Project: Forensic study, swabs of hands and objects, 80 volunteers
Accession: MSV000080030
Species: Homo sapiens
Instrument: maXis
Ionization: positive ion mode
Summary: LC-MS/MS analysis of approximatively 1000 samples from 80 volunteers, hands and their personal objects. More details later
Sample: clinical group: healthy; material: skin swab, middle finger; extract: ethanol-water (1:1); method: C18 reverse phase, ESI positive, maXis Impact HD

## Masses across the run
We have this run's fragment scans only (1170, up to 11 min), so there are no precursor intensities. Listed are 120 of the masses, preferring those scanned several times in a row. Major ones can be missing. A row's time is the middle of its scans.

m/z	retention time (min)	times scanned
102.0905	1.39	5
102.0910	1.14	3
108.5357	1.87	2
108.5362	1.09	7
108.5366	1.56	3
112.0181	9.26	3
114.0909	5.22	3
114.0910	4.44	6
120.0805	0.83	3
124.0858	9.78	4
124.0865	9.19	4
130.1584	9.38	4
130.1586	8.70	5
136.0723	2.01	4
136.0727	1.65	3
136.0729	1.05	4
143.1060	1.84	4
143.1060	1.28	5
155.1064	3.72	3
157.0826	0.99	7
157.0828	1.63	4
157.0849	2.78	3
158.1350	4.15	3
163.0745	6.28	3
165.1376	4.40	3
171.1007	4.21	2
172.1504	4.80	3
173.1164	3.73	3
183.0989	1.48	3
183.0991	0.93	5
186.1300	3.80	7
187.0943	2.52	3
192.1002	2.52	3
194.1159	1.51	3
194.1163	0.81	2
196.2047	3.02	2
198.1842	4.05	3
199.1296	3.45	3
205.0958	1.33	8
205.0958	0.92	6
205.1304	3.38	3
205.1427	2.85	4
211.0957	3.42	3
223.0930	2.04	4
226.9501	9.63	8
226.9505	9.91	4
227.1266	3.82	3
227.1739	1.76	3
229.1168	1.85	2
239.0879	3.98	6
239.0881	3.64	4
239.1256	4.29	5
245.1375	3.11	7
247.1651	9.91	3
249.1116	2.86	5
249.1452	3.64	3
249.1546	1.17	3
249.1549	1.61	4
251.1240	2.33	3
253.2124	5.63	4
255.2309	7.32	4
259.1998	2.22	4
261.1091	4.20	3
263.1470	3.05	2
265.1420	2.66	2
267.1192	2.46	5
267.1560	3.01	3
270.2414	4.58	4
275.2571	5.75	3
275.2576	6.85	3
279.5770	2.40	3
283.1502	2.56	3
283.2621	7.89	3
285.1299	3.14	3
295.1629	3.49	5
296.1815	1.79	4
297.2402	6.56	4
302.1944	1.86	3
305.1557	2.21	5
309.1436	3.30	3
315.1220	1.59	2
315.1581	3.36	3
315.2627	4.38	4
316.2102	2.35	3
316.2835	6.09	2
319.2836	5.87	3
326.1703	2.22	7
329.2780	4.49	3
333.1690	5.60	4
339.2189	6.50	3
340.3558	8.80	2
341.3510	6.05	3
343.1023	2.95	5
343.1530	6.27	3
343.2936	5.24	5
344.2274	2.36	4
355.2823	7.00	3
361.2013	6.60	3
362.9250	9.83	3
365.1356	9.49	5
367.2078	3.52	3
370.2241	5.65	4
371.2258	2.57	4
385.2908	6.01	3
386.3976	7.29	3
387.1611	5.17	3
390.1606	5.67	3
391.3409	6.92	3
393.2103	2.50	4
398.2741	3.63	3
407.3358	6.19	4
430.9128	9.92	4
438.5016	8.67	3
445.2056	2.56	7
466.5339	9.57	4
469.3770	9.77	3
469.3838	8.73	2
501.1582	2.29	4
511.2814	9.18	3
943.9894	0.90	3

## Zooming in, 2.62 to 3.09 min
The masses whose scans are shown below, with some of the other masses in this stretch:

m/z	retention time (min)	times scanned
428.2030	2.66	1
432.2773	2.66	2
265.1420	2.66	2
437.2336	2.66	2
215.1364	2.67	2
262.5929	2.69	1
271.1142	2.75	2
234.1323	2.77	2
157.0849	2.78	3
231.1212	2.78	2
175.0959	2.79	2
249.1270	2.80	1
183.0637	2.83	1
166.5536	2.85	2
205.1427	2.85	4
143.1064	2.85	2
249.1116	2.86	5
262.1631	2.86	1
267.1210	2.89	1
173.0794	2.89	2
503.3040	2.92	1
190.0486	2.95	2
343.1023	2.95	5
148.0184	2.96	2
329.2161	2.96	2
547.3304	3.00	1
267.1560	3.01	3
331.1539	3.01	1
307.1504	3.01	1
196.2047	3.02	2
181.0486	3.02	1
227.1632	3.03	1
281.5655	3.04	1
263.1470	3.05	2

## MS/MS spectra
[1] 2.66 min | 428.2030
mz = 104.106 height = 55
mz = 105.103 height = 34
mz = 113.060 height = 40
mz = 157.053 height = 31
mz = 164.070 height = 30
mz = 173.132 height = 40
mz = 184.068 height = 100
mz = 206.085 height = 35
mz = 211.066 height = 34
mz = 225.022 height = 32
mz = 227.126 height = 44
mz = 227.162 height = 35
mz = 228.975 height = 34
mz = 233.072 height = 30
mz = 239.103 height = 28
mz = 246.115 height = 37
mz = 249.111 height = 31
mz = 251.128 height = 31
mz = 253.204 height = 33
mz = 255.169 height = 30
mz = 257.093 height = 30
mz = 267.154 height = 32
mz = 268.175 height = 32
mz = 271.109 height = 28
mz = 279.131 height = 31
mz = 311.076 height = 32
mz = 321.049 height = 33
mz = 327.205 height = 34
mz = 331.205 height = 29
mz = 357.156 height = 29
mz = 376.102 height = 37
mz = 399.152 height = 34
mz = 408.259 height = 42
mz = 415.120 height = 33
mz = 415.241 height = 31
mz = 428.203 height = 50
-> Small ions: 173.132 C13H17+, 113.060 C6H9O2+, 104.106 C5H14NO+. Possible markers: 104.106 (choline). No confident formula. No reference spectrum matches.

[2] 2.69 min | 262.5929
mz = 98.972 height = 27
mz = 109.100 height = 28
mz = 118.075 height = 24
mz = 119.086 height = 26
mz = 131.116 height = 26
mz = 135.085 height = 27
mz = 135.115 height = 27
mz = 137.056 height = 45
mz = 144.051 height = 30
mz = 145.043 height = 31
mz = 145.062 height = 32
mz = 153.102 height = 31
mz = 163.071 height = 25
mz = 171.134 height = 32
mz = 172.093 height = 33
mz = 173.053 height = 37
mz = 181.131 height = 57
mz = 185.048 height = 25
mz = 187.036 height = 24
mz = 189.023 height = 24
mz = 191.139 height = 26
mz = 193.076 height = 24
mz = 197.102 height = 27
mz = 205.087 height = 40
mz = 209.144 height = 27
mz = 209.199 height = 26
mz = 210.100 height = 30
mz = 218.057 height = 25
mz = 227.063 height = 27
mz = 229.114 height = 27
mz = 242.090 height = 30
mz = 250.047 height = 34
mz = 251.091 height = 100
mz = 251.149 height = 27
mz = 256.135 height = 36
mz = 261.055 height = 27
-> No confident formula. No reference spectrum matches.

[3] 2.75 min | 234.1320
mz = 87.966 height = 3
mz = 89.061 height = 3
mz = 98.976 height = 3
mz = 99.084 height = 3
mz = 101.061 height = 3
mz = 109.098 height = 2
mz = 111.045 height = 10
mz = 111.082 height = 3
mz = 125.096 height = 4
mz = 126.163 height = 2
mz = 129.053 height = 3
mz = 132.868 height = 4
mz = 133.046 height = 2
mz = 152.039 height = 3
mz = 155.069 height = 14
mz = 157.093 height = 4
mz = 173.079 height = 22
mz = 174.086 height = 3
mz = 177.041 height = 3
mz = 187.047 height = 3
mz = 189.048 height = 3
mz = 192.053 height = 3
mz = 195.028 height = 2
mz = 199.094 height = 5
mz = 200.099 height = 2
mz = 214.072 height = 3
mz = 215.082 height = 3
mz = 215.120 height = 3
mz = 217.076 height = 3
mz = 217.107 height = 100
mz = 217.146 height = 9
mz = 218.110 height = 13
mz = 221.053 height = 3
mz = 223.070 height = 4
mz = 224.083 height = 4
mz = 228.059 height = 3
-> C10H20NO5+; most likely C10H16O5 as [M+NH4]+. No structure assigned. Confidence 0.92.
Structure candidates for C10H16O5 [M+NH4]+, most likely first:
Lactone G (AA-DEG), O=C1CCCCC(=O)OCCOCCO1: 0.26
not listed: 0.74
Assigned peaks:
217.107: C10H17O5+ loss of NH3
199.094: C10H15O4+ loss of H2O + NH3
155.069: C8H11O3+
111.045: C6H7O2+

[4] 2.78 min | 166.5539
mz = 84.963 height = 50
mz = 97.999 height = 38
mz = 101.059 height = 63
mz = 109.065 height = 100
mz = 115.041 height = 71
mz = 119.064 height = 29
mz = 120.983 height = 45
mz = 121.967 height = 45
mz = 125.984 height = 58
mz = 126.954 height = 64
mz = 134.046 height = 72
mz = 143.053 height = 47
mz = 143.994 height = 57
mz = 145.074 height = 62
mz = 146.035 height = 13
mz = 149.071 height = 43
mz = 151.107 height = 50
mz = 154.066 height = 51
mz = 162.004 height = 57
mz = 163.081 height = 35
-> No confident formula. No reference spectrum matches.

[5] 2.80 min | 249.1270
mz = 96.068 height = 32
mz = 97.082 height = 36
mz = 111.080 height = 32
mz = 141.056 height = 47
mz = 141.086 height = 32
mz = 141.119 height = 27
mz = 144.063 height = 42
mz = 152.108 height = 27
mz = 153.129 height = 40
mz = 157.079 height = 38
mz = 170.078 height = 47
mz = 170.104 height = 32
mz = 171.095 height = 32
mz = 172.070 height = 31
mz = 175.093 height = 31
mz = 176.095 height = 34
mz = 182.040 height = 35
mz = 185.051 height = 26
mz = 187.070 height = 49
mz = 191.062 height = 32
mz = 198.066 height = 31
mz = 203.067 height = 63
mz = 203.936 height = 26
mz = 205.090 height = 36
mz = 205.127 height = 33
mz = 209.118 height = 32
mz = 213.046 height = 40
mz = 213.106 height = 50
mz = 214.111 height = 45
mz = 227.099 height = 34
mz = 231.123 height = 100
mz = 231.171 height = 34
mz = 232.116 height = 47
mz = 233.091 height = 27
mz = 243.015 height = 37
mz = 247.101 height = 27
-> Mass differences fit 2 H2O to 213.106. Small ions: 172.070 C6H10N3O3+. No confident formula. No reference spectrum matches.

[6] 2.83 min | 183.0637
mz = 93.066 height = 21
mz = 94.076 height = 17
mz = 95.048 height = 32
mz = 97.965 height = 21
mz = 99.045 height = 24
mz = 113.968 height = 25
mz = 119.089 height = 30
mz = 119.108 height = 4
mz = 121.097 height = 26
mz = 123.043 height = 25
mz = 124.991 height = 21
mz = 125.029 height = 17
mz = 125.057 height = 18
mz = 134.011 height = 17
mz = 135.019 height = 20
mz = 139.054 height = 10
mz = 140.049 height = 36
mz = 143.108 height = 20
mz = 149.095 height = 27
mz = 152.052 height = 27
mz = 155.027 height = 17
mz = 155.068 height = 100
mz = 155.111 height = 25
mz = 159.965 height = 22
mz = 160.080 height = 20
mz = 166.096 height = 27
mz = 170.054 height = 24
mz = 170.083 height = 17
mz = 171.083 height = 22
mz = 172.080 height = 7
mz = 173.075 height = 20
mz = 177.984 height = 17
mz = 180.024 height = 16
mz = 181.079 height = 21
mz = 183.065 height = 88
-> Tentative composition C9H11O4+. Some main peaks are unassigned, so the spectrum may be mixed.

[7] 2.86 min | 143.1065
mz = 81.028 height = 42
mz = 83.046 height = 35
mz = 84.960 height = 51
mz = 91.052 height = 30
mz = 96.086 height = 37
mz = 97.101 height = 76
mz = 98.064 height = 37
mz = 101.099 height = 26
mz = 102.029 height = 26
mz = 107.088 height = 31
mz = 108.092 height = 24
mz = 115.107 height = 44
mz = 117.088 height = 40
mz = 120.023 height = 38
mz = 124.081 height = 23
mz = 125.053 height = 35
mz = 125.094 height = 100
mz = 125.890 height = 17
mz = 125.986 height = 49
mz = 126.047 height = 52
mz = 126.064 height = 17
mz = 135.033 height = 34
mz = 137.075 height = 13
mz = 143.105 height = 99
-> The ion is C8H15O2+. Some main peaks are unassigned, so the spectrum may be mixed.

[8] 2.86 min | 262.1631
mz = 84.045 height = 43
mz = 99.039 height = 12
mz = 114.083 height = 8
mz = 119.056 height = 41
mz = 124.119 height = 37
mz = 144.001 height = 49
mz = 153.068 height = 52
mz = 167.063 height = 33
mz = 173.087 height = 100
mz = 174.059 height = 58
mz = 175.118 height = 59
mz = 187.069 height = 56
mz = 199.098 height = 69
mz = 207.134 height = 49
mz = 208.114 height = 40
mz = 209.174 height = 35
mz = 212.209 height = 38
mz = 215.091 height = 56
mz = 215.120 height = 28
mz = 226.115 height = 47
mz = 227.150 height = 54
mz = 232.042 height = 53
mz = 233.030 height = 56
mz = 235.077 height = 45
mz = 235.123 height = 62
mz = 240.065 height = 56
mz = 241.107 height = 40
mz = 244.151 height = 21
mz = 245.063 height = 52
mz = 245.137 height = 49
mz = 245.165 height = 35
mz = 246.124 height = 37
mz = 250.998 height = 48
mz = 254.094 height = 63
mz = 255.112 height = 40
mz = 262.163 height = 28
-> Mass differences fit NH3 to 245.137. No confident formula. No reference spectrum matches.

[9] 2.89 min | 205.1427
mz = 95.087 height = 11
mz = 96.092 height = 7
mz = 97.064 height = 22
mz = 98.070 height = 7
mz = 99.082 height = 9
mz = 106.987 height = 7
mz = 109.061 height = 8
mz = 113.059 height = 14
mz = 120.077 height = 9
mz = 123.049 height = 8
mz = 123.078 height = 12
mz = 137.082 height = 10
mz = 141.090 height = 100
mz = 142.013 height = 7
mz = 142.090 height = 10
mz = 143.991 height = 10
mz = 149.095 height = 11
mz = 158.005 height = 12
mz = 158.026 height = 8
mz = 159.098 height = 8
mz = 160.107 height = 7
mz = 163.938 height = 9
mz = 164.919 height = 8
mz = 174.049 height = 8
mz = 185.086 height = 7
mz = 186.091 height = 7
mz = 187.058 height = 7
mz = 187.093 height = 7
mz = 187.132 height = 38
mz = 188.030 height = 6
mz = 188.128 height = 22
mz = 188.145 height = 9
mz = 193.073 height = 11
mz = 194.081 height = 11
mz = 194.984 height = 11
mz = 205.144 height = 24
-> The ion is C10H21O4+. Confidence 0.94.
Structure candidates for C10H20O4 [M+H]+, most likely first:
1,1,2,2-tetramethoxycyclohexane, COC1(OC)CCCCC1(OC)OC: 0.13
not listed: 0.87
Assigned peaks:
205.144: C10H21O4+ precursor
187.132: C10H19O3+ loss of H2O
141.090: C8H13O2+
97.064: C6H9O+

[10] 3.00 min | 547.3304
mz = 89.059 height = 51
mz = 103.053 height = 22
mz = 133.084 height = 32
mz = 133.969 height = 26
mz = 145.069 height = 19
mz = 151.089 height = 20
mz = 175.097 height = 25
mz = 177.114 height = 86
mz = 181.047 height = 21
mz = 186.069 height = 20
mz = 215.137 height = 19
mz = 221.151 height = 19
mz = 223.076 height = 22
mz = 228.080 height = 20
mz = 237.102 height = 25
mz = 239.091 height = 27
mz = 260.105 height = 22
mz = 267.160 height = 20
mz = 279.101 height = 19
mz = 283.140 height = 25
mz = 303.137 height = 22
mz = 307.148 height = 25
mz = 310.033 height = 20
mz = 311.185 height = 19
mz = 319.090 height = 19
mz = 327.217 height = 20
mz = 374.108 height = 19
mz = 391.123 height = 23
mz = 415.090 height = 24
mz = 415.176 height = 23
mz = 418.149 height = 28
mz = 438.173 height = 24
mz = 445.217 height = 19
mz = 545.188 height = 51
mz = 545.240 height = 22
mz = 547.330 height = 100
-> Tentative composition C24H51O13+. This scan alone may not settle the call. Some main peaks are unassigned, so the spectrum may be mixed.

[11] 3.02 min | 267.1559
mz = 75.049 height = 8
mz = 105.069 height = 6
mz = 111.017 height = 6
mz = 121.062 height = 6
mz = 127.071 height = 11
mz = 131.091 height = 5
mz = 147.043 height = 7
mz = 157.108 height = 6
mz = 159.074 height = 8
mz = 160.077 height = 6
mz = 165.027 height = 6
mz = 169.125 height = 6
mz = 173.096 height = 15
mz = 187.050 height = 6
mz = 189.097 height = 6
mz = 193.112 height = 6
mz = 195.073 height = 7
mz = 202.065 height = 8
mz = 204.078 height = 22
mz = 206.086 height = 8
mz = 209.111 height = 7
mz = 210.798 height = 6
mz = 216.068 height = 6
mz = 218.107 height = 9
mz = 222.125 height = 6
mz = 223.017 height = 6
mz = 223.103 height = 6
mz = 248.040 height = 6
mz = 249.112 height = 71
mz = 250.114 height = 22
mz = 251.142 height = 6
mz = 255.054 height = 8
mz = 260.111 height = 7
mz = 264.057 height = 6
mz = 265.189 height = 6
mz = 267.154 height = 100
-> Tentative composition C13H24NaO4+. Another ion of the same compound would help confirm this.

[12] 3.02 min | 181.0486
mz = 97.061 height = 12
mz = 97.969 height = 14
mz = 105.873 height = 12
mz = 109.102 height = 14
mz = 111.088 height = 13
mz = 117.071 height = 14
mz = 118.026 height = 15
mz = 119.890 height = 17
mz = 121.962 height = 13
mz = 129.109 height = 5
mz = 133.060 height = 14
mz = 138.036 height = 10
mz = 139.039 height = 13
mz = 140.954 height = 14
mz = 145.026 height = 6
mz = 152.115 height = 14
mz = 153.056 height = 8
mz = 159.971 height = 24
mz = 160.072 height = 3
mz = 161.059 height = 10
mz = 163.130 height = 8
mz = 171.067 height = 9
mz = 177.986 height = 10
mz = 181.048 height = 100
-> Tentative composition C9H9O4+. This scan alone may not settle the call.

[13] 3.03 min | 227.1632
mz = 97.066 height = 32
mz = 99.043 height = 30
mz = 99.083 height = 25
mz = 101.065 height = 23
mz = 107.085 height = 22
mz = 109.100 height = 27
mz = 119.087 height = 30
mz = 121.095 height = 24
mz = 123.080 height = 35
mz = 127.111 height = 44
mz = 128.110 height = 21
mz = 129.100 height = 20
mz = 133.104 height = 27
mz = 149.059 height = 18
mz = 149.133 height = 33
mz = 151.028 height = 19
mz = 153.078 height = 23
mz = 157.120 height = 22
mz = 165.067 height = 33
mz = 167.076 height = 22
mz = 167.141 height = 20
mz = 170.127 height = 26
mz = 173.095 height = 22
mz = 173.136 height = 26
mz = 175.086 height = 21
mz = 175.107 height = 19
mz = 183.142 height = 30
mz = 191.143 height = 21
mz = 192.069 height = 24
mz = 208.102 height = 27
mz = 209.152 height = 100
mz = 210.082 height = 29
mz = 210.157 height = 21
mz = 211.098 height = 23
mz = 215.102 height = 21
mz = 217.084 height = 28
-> The ion is C13H23O3+. Some main peaks are unassigned, so the spectrum may be mixed.

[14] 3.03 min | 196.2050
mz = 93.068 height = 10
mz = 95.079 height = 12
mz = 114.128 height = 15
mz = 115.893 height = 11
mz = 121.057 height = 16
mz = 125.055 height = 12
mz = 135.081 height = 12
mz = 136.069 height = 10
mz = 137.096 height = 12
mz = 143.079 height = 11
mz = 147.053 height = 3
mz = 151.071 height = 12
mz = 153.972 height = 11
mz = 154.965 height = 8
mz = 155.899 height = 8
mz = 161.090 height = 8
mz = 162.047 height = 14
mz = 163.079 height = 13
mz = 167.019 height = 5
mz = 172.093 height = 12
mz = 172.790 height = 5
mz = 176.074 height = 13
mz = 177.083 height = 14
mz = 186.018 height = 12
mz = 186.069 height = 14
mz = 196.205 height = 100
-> Tentative composition C13H26N+. This scan alone may not settle the call. Some main peaks are unassigned, so the spectrum may be mixed.

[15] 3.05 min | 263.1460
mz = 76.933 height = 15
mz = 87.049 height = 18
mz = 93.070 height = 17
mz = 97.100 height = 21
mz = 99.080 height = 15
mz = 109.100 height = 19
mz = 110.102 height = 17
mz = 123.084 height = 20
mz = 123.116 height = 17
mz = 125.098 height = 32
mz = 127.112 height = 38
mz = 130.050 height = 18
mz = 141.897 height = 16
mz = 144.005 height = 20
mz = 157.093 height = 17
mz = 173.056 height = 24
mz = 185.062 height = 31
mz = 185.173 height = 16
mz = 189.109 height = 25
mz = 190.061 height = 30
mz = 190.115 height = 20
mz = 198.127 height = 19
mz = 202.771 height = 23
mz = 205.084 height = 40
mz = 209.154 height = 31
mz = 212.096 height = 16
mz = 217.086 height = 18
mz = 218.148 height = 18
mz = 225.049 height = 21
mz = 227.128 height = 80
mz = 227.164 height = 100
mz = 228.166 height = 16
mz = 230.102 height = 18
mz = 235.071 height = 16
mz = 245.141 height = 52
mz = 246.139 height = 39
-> Tentative composition C12H23O6+. This scan alone may not settle the call. Some main peaks are unassigned, so the spectrum may be mixed.

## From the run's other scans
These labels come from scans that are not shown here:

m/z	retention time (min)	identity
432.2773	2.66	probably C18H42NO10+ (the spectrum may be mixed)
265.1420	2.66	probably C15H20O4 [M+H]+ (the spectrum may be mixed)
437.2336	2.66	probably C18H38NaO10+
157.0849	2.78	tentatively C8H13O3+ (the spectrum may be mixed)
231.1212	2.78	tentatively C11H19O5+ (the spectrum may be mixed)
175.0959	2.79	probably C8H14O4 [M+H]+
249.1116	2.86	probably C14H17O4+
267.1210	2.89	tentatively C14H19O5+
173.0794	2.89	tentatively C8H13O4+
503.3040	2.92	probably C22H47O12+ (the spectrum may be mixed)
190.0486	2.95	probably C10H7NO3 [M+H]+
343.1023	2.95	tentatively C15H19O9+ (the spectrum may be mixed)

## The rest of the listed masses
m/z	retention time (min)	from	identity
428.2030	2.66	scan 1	not assigned
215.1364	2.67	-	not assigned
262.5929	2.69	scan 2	not assigned
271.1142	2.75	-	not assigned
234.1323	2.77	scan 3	probably C10H16O5 [M+NH4]+
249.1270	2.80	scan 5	not assigned
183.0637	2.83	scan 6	tentatively C9H11O4+ (the spectrum may be mixed)
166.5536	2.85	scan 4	not assigned
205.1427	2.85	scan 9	C10H21O4+
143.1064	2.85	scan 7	probably C8H15O2+ (the spectrum may be mixed)
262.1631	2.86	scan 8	not assigned
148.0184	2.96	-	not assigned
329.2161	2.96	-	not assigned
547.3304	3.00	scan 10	tentatively C24H51O13+ (the spectrum may be mixed)
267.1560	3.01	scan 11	tentatively C13H24NaO4+
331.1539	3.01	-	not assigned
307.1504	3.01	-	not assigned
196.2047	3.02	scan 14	tentatively C13H26N+ (the spectrum may be mixed)
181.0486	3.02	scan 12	tentatively C9H9O4+
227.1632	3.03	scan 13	probably C13H23O3+ (the spectrum may be mixed)
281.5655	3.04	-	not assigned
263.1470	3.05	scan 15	tentatively C12H23O6+ (the spectrum may be mixed)